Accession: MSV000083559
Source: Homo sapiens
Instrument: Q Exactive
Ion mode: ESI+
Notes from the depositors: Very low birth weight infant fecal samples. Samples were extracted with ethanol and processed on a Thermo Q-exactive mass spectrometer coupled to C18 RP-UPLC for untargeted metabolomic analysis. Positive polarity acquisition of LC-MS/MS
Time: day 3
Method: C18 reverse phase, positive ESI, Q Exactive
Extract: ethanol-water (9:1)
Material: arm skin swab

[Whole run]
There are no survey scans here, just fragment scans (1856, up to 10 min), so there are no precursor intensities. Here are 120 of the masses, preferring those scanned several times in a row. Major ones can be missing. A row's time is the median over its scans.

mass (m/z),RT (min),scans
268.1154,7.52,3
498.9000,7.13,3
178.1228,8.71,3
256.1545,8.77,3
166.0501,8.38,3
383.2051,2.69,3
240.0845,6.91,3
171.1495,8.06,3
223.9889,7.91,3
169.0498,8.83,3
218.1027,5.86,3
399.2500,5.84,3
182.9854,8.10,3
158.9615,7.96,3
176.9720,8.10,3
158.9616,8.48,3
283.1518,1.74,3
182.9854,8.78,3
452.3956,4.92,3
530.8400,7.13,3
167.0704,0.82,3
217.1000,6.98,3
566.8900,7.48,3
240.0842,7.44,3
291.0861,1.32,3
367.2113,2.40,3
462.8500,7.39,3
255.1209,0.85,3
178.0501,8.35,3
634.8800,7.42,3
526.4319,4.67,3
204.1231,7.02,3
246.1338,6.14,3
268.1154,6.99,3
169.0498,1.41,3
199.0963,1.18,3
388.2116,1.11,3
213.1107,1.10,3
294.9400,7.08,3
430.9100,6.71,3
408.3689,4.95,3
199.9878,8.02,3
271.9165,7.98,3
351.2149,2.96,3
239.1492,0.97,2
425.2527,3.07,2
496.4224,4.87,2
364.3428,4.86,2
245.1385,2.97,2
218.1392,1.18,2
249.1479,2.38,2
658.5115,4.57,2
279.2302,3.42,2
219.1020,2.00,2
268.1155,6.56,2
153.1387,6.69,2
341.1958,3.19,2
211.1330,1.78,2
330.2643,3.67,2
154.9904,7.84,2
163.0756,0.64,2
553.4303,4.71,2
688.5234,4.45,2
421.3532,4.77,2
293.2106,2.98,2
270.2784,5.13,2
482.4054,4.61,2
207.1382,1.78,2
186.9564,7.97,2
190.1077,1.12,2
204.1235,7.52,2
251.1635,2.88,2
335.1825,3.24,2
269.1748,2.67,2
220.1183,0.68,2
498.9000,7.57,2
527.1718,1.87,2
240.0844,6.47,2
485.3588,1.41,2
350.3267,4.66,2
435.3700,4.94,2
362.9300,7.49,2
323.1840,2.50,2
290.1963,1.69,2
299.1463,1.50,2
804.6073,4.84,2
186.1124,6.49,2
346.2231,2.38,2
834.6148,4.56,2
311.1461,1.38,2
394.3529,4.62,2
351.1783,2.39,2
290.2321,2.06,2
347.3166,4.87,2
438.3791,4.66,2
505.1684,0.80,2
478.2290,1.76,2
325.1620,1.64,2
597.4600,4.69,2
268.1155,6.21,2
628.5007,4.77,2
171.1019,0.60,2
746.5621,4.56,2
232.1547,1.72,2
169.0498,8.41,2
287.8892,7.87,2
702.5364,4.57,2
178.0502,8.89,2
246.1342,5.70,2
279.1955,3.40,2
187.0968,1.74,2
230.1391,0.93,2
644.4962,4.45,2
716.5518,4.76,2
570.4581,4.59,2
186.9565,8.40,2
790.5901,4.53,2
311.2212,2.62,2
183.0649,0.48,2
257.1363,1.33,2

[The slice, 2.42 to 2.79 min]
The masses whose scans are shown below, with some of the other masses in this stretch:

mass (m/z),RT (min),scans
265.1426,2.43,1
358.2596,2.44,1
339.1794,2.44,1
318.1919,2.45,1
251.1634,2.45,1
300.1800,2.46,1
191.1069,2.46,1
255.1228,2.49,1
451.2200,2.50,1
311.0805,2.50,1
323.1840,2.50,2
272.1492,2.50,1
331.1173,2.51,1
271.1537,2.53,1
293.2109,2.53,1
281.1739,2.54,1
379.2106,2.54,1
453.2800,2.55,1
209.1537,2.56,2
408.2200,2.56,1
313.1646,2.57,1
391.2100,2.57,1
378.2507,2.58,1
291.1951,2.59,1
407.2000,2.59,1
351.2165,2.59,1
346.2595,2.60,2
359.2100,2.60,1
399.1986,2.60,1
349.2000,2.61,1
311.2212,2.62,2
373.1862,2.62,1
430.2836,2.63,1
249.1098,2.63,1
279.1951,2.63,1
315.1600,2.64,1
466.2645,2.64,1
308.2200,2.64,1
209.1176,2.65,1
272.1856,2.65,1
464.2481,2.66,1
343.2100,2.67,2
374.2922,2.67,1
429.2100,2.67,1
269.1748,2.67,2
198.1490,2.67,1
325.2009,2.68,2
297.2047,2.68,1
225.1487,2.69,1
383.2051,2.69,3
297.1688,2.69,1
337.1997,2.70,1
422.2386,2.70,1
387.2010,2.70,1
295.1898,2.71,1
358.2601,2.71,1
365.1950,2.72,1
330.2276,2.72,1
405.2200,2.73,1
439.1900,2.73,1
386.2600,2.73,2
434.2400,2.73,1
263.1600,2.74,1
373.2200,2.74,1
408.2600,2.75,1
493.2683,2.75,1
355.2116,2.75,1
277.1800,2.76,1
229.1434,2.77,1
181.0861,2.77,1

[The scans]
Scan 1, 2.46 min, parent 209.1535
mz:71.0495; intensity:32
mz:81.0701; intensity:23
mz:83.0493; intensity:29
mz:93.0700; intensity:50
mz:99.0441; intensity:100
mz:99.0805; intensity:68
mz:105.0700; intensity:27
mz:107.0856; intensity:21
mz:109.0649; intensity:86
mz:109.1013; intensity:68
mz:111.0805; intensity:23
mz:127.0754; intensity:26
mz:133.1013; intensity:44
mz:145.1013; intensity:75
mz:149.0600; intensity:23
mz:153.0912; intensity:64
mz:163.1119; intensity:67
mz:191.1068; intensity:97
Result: Ion C13H21O2+, likely [M+H]+ of C13H20O2; structure open.
Annotated peaks: 71.0495 = C4H7O+ | 81.0701 = C6H9+ | 83.0493 = C5H7O+ | 93.0700 = C7H9+ | 99.0441 = C5H7O2+ | 99.0805 = C6H11O+ | 105.0700 = C8H9+ | 107.0856 = C8H11+ | 109.0649 = C7H9O+ | 109.1013 = C8H13+ | 111.0805 = C7H11O+ loss of C6H10O | 127.0754 = C7H11O2+ loss of C6H10 | 133.1013 = C10H13+ loss of C3H8O2 | 145.1013 = C11H13+ | 153.0912 = C9H13O2+ loss of C4H8 | 163.1119 = C11H15O+ loss of C2H6O

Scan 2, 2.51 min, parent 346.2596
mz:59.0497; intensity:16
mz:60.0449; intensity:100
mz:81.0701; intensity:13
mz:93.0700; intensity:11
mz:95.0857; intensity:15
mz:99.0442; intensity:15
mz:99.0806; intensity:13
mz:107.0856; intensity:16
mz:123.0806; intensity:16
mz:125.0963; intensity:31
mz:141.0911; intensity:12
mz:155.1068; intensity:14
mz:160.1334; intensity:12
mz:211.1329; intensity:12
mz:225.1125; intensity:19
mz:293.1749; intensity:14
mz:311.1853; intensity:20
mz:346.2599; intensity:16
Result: Best ion formula, uncertain: C18H36NO5+. This scan alone may not settle the call.
Annotated peaks: 59.0497 = C3H7O+ | 81.0701 = C6H9+ | 93.0700 = C7H9+ | 95.0857 = C7H11+ | 99.0442 = C5H7O2+ | 99.0806 = C6H11O+ | 107.0856 = C8H11+ | 141.0911 = C8H13O2+ | 155.1068 = C9H15O2+ | 160.1334 = C8H18NO2+ | 346.2599 = C18H36NO5+ precursor

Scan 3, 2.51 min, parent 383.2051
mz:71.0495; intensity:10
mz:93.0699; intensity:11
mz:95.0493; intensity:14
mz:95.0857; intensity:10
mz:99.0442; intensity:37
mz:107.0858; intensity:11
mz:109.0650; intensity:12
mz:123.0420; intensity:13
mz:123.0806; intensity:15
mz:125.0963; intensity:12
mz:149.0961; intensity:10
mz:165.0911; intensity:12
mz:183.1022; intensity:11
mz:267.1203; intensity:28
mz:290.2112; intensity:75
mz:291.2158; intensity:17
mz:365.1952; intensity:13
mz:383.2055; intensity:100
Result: Best ion formula, uncertain: C20H31O7+. This scan alone may not settle the call.
Annotated peaks: 71.0495 = C4H7O+ | 93.0699 = C7H9+ | 95.0493 = C6H7O+ | 95.0857 = C7H11+ | 99.0442 = C5H7O2+ | 107.0858 = C8H11+ | 109.0650 = C7H9O+ | 149.0961 = C10H13O+ | 165.0911 = C10H13O2+ | 183.1022 = C10H15O3+ | 365.1952 = C20H29O6+ loss of H2O | 383.2055 = C20H31O7+ precursor

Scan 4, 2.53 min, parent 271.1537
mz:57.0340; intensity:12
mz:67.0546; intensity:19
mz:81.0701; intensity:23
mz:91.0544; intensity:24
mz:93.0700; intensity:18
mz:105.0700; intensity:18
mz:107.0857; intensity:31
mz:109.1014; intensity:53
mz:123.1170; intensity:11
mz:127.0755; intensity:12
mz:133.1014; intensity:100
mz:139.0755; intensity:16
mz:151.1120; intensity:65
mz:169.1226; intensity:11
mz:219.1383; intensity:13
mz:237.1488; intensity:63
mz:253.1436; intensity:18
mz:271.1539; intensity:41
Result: Best ion formula, uncertain: C14H23O5+. This scan alone may not settle the call.
Annotated peaks: 57.0340 = C3H5O+ | 67.0546 = C5H7+ | 81.0701 = C6H9+ | 91.0544 = C7H7+ | 93.0700 = C7H9+ | 105.0700 = C8H9+ | 107.0857 = C8H11+ | 109.1014 = C8H13+ | 123.1170 = C9H15+ | 127.0755 = C7H11O2+ | 133.1014 = C10H13+ | 139.0755 = C8H11O2+ | 151.1120 = C10H15O+ | 169.1226 = C10H17O2+ | 253.1436 = C14H21O4+ loss of H2O | 271.1539 = C14H23O5+ precursor

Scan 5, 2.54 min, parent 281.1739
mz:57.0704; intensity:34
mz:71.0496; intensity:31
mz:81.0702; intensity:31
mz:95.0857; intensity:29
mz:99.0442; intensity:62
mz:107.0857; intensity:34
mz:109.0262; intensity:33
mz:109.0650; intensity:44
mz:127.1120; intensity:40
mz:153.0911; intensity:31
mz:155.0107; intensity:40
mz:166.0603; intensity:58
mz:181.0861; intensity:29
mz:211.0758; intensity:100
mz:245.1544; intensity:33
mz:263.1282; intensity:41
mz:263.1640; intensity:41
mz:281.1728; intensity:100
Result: The ion is C16H25O4+. This scan alone may not settle the call.
Annotated peaks: 57.0704 = C4H9+ | 71.0496 = C4H7O+ | 81.0702 = C6H9+ | 95.0857 = C7H11+ | 99.0442 = C5H7O2+ | 107.0857 = C8H11+ | 109.0650 = C7H9O+ | 127.1120 = C8H15O+ | 153.0911 = C9H13O2+ | 181.0861 = C10H13O3+ | 245.1544 = C16H21O2+ loss of 2 H2O | 263.1640 = C16H23O3+ loss of H2O | 281.1728 = C16H25O4+ precursor

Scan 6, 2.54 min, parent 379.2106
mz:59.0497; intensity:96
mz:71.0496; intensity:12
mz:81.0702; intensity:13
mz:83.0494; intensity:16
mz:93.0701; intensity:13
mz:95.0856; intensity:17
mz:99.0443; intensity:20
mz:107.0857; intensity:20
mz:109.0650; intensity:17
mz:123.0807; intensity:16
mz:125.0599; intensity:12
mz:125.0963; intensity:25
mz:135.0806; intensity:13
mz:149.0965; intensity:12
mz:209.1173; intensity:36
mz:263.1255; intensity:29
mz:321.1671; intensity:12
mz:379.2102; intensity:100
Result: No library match. Formula: undetermined. By mass alone: 107.0857 C8H11+, 95.0856 C7H11+, 93.0701 C7H9+, 81.0702 C6H9+, 59.0497 C3H7O+.

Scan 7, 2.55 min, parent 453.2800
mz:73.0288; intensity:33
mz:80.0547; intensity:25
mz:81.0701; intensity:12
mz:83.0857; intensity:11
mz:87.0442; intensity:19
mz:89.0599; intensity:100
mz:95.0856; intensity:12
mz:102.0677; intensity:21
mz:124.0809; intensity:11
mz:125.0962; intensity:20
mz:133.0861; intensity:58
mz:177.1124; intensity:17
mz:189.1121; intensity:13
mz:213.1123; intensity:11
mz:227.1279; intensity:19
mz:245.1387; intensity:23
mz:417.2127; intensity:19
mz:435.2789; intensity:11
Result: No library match. Formula: undetermined. By mass alone: 95.0856 C7H11+, 89.0599 C4H9O2+, 87.0442 C4H7O2+, 83.0857 C6H11+, 81.0701 C6H9+, 73.0288 C3H5O2+. Commonly read as 89.0599 (polyethylene glycol unit), though other structures fit.

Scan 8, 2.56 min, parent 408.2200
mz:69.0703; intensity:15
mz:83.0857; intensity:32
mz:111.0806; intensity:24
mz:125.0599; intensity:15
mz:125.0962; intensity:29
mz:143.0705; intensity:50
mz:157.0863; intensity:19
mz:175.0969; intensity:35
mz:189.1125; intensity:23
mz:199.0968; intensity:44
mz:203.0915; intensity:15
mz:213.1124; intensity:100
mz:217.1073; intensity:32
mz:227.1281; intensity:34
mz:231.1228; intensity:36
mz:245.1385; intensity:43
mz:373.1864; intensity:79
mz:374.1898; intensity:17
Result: Best ion formula, uncertain: C18H34NO9+.
Annotated peaks: 69.0703 = C5H9+ | 83.0857 = C6H11+ | 111.0806 = C7H11O+ | 125.0599 = C7H9O2+ | 143.0705 = C7H11O3+ | 157.0863 = C8H13O3+ | 175.0969 = C8H15O4+ | 189.1125 = C9H17O4+ | 199.0968 = C10H15O4+ | 203.0915 = C9H15O5+ | 213.1124 = C11H17O4+ | 217.1073 = C10H17O5+ | 227.1281 = C12H19O4+ | 231.1228 = C11H19O5+ | 245.1385 = C12H21O5+ | 373.1864 = C18H29O8+ loss of H2O + NH3

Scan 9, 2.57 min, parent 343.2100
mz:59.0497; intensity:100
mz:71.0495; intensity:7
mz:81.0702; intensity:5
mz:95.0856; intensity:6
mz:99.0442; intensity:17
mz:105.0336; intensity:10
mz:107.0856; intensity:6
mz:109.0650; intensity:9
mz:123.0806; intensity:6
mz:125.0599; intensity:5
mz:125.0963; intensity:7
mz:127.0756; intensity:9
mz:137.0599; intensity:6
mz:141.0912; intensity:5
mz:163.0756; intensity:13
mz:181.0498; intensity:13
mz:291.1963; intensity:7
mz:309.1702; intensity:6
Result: Best ion formula, uncertain: C18H31O6+.
Annotated peaks: 59.0497 = C3H7O+ | 71.0495 = C4H7O+ | 81.0702 = C6H9+ | 95.0856 = C7H11+ | 99.0442 = C5H7O2+ | 105.0336 = C7H5O+ | 107.0856 = C8H11+ | 109.0650 = C7H9O+ | 125.0599 = C7H9O2+ | 127.0756 = C7H11O2+ | 137.0599 = C8H9O2+ | 141.0912 = C8H13O2+ | 163.0756 = C10H11O2+ | 181.0498 = C9H9O4+ | 309.1702 = C17H25O5+

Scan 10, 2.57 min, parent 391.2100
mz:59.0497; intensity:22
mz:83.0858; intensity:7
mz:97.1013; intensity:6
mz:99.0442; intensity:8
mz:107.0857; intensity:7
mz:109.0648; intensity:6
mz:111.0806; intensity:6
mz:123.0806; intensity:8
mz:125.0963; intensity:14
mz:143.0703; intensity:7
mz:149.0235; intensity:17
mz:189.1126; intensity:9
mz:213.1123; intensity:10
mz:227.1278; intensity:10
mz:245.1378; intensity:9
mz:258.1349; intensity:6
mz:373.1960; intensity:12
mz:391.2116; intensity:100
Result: Best ion formula, uncertain: C22H31O6+. This scan alone may not settle the call.
Annotated peaks: 59.0497 = C3H7O+ | 83.0858 = C6H11+ | 97.1013 = C7H13+ | 99.0442 = C5H7O2+ | 107.0857 = C8H11+ | 109.0648 = C7H9O+ | 111.0806 = C7H11O+ | 143.0703 = C7H11O3+ | 149.0235 = C8H5O3+ | 189.1126 = C9H17O4+ | 213.1123 = C11H17O4+ | 227.1278 = C12H19O4+ | 245.1378 = C12H21O5+ | 391.2116 = C22H31O6+ precursor

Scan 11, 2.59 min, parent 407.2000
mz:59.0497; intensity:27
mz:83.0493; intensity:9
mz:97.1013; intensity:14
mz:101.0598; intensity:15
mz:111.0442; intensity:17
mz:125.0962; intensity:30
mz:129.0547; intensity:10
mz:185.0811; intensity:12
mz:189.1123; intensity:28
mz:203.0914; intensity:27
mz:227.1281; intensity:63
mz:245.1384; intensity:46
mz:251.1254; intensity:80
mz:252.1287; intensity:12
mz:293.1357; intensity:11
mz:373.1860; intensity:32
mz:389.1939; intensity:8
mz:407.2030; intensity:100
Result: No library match. Formula: undetermined. By mass alone: 97.1013 C7H13+, 59.0497 C3H7O+.

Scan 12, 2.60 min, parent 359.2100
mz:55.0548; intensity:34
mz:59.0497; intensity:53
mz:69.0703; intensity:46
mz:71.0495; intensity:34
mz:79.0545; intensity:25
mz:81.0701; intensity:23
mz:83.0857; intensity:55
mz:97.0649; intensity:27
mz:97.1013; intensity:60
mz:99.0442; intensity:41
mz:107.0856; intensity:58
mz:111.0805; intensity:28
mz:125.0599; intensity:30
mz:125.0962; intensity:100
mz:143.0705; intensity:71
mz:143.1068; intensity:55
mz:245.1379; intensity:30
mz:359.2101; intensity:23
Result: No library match. Formula: undetermined. By mass alone: 107.0856 C8H11+, 97.1013 C7H13+, 83.0857 C6H11+, 81.0701 C6H9+, 79.0545 C6H7+, 69.0703 C5H9+, 59.0497 C3H7O+, 55.0548 C4H7+.

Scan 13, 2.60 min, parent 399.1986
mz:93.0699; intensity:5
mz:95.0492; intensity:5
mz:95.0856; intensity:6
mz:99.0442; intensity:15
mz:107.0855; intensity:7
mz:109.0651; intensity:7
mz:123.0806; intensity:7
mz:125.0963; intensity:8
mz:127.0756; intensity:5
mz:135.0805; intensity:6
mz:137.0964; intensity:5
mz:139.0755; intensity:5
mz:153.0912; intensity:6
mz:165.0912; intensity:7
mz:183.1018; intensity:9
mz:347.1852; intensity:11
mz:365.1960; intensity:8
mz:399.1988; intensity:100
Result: Best ion formula, uncertain: C18H32NaO8+.
Annotated peaks: 93.0699 = C7H9+ | 95.0492 = C6H7O+ | 95.0856 = C7H11+ | 99.0442 = C5H7O2+ | 107.0855 = C8H11+ | 109.0651 = C7H9O+ | 127.0756 = C7H11O2+ | 135.0805 = C9H11O+ | 137.0964 = C9H13O+ | 139.0755 = C8H11O2+ | 153.0912 = C9H13O2+ | 165.0912 = C10H13O2+ | 183.1018 = C10H15O3+ | 399.1988 = C18H32NaO8+ precursor

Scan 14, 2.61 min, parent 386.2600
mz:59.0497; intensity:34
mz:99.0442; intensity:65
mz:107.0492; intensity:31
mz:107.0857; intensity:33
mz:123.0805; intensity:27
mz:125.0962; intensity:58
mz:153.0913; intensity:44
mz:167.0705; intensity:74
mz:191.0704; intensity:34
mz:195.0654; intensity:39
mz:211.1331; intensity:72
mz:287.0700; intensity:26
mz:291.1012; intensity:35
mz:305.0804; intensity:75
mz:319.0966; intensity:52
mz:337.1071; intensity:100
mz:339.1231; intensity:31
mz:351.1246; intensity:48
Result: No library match. Formula: undetermined. By mass alone: 107.0857 C8H11+, 59.0497 C3H7O+.

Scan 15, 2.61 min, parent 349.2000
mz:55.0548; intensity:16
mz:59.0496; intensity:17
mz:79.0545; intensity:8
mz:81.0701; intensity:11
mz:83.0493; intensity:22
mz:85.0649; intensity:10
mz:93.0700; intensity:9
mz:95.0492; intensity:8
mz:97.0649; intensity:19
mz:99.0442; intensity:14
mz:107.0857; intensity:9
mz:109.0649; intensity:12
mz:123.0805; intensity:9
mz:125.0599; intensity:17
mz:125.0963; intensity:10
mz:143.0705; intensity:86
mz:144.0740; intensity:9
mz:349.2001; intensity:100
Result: Best ion formula, uncertain: C20H29O5+. This scan alone may not settle the call.
Annotated peaks: 55.0548 = C4H7+ | 59.0496 = C3H7O+ | 79.0545 = C6H7+ | 81.0701 = C6H9+ | 83.0493 = C5H7O+ | 85.0649 = C5H9O+ | 93.0700 = C7H9+ | 95.0492 = C6H7O+ | 97.0649 = C6H9O+ | 99.0442 = C5H7O2+ | 107.0857 = C8H11+ | 109.0649 = C7H9O+ | 125.0599 = C7H9O2+ | 143.0705 = C7H11O3+ | 349.2001 = C20H29O5+ precursor

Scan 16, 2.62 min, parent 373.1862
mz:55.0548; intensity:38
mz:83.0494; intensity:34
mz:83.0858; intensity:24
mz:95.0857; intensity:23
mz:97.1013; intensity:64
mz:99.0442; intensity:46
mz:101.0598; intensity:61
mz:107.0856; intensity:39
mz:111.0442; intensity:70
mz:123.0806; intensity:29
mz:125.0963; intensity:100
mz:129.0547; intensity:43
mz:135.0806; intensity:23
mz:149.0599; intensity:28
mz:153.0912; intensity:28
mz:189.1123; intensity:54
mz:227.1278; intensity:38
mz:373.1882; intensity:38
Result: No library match. Tentative formulas, best first: C18H29O8+ 0.61. Assuming C18H29O8+: peaks explained: 227.1278 C12H19O4+, 189.1123 C9H17O4+, 153.0912 C9H13O2+, 149.0599 C9H9O2+, 135.0806 C9H11O+, 129.0547 C6H9O3+, 111.0442 C6H7O2+, 107.0856 C8H11+, 101.0598 C5H9O2+, 99.0442 C5H7O2+, 97.1013 C7H13+, 95.0857 C7H11+, 83.0858 C6H11+, 83.0494 C5H7O+, 55.0548 C4H7+. Mass differences fit C6H10O4 to 227.1278.

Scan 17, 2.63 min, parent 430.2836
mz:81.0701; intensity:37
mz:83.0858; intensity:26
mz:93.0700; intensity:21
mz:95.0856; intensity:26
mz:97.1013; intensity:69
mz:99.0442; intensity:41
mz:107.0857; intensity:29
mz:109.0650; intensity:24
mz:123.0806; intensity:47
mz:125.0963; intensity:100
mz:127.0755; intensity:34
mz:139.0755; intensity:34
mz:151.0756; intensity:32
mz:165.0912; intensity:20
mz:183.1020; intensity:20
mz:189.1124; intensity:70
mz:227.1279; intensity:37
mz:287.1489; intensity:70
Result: Ion C22H40NO7+, likely [M+NH4]+ of C22H36O7; structure open.
Annotated peaks: 81.0701 = C6H9+ | 83.0858 = C6H11+ | 93.0700 = C7H9+ | 95.0856 = C7H11+ | 97.1013 = C7H13+ | 99.0442 = C5H7O2+ | 107.0857 = C8H11+ | 109.0650 = C7H9O+ | 127.0755 = C7H11O2+ | 139.0755 = C8H11O2+ | 151.0756 = C9H11O2+ | 165.0912 = C10H13O2+ | 183.1020 = C10H15O3+ | 189.1124 = C9H17O4+ | 227.1279 = C12H19O4+ | 287.1489 = C14H23O6+

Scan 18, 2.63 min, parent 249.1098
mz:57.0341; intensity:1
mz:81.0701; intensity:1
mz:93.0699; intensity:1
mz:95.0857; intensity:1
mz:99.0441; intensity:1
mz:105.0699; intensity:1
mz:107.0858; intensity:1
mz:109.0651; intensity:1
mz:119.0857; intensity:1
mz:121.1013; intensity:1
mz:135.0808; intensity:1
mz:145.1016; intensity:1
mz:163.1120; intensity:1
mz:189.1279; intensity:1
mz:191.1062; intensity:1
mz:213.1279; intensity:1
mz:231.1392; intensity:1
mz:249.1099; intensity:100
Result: Best ion formula, uncertain: C12H18NaO4+.
Annotated peaks: 57.0341 = C3H5O+ | 81.0701 = C6H9+ | 93.0699 = C7H9+ | 95.0857 = C7H11+ | 99.0441 = C5H7O2+ | 105.0699 = C8H9+ | 107.0858 = C8H11+ | 109.0651 = C7H9O+ | 119.0857 = C9H11+ | 121.1013 = C9H13+ | 135.0808 = C9H11O+ | 145.1016 = C11H13+ | 163.1120 = C11H15O+ loss of CH3NaO3 | 191.1062 = C12H15O2+ | 249.1099 = C12H18NaO4+ precursor

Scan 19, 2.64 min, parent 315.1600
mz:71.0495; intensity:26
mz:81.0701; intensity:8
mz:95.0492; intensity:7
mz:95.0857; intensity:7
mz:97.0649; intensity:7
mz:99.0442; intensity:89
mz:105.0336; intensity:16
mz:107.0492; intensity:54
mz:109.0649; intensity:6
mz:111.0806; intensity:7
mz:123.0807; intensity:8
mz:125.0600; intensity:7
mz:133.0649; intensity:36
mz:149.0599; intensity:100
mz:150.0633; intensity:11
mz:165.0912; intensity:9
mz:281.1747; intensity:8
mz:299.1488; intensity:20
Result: Likely Platyphyllonol, O=C(CCc1ccc(O)cc1)CC(O)CCc1ccc(O)cc1 or a close isomer (C19H22O4, [M+H]+).
Annotated peaks: 71.0495 = C4H7O+ | 81.0701 = C6H9+ | 95.0492 = C6H7O+ | 95.0857 = C7H11+ | 97.0649 = C6H9O+ | 99.0442 = C5H7O2+ | 105.0336 = C7H5O+ | 107.0492 = C7H7O+ | 109.0649 = C7H9O+ | 111.0806 = C7H11O+ | 125.0600 = C7H9O2+ | 133.0649 = C9H9O+ | 149.0599 = C9H9O2+ | 165.0912 = C10H13O2+
Structure candidates for C19H22O4 [M+H]+, most likely first: 0.37 Platyphyllonol, O=C(CCc1ccc(O)cc1)CC(O)CCc1ccc(O)cc1 | 0.63 something else

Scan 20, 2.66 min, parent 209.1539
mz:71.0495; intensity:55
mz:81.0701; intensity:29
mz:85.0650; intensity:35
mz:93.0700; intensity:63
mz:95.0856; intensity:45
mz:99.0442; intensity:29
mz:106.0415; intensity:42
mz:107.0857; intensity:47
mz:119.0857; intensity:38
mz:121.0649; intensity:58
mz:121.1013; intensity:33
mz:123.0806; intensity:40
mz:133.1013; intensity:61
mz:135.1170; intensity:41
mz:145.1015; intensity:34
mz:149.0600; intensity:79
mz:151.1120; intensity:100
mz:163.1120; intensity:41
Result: Ion C13H21O2+, likely [M+H]+ of C13H20O2; structure open.
Annotated peaks: 71.0495 = C4H7O+ | 81.0701 = C6H9+ | 85.0650 = C5H9O+ | 93.0700 = C7H9+ | 95.0856 = C7H11+ | 99.0442 = C5H7O2+ | 106.0415 = C7H6O+• | 107.0857 = C8H11+ | 119.0857 = C9H11+ loss of C4H10O2 | 121.0649 = C8H9O+ loss of C5H12O | 121.1013 = C9H13+ loss of C4H8O2 | 133.1013 = C10H13+ loss of C3H8O2 | 135.1170 = C10H15+ loss of C3H6O2 | 145.1015 = C11H13+ | 151.1120 = C10H15O+ loss of C3H6O | 163.1120 = C11H15O+ loss of C2H6O
Structure candidates for C13H20O2 [M+H]+, most likely first: 0.39 CC(=O)C=CC12OC1(C)CCCC2(C)C | 0.05 CC(=O)C=CC1C(C)=CC(O)CC1(C)C | 0.56 something else

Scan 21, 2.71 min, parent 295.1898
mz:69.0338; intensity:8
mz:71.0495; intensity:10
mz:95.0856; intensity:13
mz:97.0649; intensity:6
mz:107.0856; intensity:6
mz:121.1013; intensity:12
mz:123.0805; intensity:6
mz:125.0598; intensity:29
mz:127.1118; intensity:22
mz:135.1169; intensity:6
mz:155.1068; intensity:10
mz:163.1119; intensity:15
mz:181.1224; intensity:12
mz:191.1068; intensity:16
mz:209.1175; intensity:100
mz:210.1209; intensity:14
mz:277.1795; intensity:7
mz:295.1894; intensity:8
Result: Ion C17H27O4+, likely [M+H]+ of C17H26O4; structure open.
Annotated peaks: 69.0338 = C4H5O+ | 71.0495 = C4H7O+ | 95.0856 = C7H11+ | 97.0649 = C6H9O+ | 107.0856 = C8H11+ | 121.1013 = C9H13+ | 125.0598 = C7H9O2+ | 127.1118 = C8H15O+ | 135.1169 = C10H15+ | 155.1068 = C9H15O2+ | 163.1119 = C11H15O+ | 181.1224 = C11H17O2+ | 191.1068 = C12H15O2+ | 209.1175 = C12H17O3+ loss of C5H10O | 277.1795 = C17H25O3+ loss of H2O | 295.1894 = C17H27O4+ precursor

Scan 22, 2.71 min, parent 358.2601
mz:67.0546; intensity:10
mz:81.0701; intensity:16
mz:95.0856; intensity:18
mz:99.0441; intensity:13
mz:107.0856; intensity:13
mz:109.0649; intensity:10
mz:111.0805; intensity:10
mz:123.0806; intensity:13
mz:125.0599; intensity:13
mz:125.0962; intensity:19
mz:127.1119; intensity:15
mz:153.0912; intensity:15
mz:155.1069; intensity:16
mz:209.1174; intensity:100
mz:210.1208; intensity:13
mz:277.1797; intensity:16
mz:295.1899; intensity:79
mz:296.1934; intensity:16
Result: Best ion formula, uncertain: C19H36NO5+.
Annotated peaks: 67.0546 = C5H7+ | 81.0701 = C6H9+ | 95.0856 = C7H11+ | 99.0441 = C5H7O2+ | 107.0856 = C8H11+ | 109.0649 = C7H9O+ | 111.0805 = C7H11O+ | 125.0599 = C7H9O2+ | 127.1119 = C8H15O+ | 153.0912 = C9H13O2+ | 155.1069 = C9H15O2+ | 277.1797 = C17H25O3+ | 295.1899 = C17H27O4+

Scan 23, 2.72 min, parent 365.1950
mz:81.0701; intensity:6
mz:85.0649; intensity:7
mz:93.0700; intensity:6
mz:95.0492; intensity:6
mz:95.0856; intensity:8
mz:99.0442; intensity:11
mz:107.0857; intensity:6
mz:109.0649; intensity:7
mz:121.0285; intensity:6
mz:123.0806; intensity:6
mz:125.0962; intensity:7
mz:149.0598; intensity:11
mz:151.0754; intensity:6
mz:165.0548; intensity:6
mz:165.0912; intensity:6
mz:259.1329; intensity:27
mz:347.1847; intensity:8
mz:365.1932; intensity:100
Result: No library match. Tentative formulas, best first: C20H29O6+ 0.87. Top candidate: [M+H]+ of C20H28O6. Assuming C20H29O6+: fragments: 347.1847 C20H27O5+, 259.1329 C16H19O3+, 165.0912 C10H13O2+, 165.0548 C9H9O3+, 151.0754 C9H11O2+, 149.0598 C9H9O2+, 121.0285 C7H5O2+, 109.0649 C7H9O+, 107.0857 C8H11+, 99.0442 C5H7O2+, 95.0856 C7H11+, 95.0492 C6H7O+, 93.0700 C7H9+, 85.0649 C5H9O+, 81.0701 C6H9+. Mass differences fit H2O to 347.1847.

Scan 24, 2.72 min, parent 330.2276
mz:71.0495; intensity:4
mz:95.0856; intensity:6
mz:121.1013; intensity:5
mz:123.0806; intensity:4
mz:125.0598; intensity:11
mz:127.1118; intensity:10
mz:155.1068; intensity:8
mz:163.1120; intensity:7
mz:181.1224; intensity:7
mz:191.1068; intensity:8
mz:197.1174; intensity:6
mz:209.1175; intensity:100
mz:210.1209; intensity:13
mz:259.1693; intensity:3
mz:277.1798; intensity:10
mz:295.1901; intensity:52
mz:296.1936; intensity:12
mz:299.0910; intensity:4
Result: Ion C17H32NO5+, likely [M+NH4]+ of C17H28O5; structure open. Some main peaks are unassigned, so the spectrum may be mixed.

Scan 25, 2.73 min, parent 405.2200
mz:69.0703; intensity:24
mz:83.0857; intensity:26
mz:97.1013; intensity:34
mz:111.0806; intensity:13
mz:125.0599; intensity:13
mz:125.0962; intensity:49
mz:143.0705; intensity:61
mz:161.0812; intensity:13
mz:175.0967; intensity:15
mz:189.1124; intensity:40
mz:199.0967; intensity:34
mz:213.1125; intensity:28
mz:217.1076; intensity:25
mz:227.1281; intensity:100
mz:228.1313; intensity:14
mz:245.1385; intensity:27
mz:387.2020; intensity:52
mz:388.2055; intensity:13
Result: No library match. Formula: undetermined. By mass alone: 97.1013 C7H13+, 83.0857 C6H11+, 69.0703 C5H9+.

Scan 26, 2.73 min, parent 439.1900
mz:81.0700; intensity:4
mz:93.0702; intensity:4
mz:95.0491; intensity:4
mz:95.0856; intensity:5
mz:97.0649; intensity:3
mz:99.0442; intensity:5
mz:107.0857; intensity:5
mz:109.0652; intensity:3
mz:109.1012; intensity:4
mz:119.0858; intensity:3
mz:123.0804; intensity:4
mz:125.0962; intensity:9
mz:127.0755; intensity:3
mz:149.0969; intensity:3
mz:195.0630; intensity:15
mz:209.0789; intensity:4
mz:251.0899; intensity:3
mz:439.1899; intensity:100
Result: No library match. Formula: undetermined. By mass alone: 149.0969 C10H13O+, 119.0858 C9H11+, 109.1012 C8H13+, 107.0857 C8H11+, 95.0856 C7H11+, 93.0702 C7H9+, 81.0700 C6H9+.

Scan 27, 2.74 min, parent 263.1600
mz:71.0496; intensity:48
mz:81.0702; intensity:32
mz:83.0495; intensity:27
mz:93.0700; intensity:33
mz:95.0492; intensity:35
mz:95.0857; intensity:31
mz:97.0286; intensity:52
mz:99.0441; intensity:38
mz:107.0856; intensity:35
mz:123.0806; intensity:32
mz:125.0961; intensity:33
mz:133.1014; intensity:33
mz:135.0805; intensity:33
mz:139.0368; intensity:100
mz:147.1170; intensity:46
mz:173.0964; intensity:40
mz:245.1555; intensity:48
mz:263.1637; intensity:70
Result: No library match. Formula: undetermined. By mass alone: 107.0856 C8H11+, 95.0857 C7H11+, 93.0700 C7H9+, 81.0702 C6H9+.

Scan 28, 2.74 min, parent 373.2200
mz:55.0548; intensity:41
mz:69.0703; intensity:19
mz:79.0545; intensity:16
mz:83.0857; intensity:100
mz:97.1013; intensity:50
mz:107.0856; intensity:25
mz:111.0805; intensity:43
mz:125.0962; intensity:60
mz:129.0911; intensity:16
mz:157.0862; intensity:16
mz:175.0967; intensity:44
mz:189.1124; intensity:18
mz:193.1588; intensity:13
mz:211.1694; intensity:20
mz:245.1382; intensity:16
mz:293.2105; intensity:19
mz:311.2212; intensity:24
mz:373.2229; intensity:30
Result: Ion C19H33O7+, likely [M+H]+ of C19H32O7; structure open.
Annotated peaks: 55.0548 = C4H7+ | 69.0703 = C5H9+ | 79.0545 = C6H7+ | 83.0857 = C6H11+ | 97.1013 = C7H13+ | 107.0856 = C8H11+ | 111.0805 = C7H11O+ | 129.0911 = C7H13O2+ | 157.0862 = C8H13O3+ | 175.0967 = C8H15O4+ | 189.1124 = C9H17O4+ | 193.1588 = C13H21O+ | 211.1694 = C13H23O2+ | 245.1382 = C12H21O5+ | 293.2105 = C18H29O3+ loss of CH4O4 | 311.2212 = C18H31O4+ loss of CH2O3 | 373.2229 = C19H33O7+ precursor

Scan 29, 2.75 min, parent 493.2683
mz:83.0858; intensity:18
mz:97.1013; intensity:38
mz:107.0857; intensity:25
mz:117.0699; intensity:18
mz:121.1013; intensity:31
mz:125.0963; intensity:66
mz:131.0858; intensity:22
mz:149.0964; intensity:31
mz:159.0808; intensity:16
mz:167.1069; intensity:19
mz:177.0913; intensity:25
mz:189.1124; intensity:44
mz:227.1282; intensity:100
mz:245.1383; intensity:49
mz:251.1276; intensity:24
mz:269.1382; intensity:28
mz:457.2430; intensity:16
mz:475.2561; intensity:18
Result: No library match. Tentative formulas, best first: C29H37N2O5+ 0.48. Mass differences fit H2O to 475.2561. By mass alone: 131.0858 C10H11+, 121.1013 C9H13+, 117.0699 C9H9+, 107.0857 C8H11+, 97.1013 C7H13+, 83.0858 C6H11+.

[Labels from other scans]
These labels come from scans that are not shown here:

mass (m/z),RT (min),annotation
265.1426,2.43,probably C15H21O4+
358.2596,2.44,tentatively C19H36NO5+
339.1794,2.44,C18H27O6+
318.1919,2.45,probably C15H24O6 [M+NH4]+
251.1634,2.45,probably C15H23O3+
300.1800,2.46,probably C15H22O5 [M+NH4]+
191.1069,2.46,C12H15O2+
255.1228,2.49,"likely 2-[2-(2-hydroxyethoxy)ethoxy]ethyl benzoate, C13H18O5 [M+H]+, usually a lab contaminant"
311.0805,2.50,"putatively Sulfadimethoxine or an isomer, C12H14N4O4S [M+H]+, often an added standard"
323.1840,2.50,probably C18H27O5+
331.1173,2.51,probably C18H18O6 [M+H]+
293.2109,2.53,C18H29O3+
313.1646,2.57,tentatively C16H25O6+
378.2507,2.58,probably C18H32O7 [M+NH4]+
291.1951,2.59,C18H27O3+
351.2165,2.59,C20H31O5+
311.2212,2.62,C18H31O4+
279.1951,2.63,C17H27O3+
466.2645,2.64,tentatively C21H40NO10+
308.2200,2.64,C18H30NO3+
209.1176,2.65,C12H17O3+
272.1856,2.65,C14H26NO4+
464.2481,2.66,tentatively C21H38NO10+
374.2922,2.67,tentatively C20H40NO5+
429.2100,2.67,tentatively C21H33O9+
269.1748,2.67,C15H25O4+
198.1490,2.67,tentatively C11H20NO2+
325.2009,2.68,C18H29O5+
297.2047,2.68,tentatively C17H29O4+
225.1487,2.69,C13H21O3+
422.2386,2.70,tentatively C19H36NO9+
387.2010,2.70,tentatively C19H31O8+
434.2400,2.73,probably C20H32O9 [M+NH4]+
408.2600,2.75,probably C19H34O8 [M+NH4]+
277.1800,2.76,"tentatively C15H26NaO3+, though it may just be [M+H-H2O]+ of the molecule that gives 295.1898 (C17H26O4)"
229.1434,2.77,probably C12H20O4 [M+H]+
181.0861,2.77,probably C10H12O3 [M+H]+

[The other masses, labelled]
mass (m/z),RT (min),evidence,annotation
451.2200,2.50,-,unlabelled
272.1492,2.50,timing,"probably [M+NH4]+ of the molecule that gives 255.1228 (likely 2-[2-(2-hydroxyethoxy)ethoxy]ethyl benzoate), usually a lab contaminant"
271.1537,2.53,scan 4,tentatively C14H23O5+
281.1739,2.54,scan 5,probably C16H25O4+
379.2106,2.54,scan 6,unlabelled
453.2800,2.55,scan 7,unlabelled
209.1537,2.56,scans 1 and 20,probably C13H20O2 [M+H]+
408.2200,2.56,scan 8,tentatively C18H34NO9+
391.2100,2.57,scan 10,tentatively C22H31O6+
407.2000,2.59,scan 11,unlabelled
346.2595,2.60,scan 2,tentatively C18H36NO5+
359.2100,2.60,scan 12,unlabelled
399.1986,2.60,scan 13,tentatively C18H32NaO8+
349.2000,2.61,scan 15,tentatively C20H29O5+
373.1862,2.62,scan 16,unlabelled
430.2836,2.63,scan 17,probably C22H36O7 [M+NH4]+
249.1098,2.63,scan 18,tentatively C12H18NaO4+
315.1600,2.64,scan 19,"likely Platyphyllonol or an isomer, C19H22O4 [M+H]+"
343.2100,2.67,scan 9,tentatively C18H31O6+
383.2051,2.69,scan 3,tentatively C20H31O7+
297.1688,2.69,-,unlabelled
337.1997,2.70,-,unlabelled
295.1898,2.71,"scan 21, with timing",probably [M+H-H2O]+ of the molecule that gives 330.2276 (C17H28O5)
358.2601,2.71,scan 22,tentatively C19H36NO5+
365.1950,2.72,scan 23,unlabelled
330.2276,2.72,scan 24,probably C17H28O5 [M+NH4]+ (the spectrum may be mixed)
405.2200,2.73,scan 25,unlabelled
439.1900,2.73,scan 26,unlabelled
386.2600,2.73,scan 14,unlabelled
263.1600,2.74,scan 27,unlabelled
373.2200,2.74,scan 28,probably C19H32O7 [M+H]+
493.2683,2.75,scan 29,unlabelled
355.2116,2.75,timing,probably [M+H-H2O]+ of the molecule that gives 373.2200 (C19H32O7)

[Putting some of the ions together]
- At 2.49 min, 2 masses probably come from one molecule, likely 2-[2-(2-hydroxyethoxy)ethoxy]ethyl benzoate (C13H18O5), usually a lab contaminant: 255.1228 [M+H]+ and 272.1492 [M+NH4]+.
- At 2.72 min, 2 masses probably come from one molecule, C17H28O5: 330.2276 [M+NH4]+ and 295.1898 [M+H-H2O]+.
- At 2.74 min, 2 masses probably come from one molecule, C19H32O7: 373.2200 [M+H]+ and 355.2116 [M+H-H2O]+.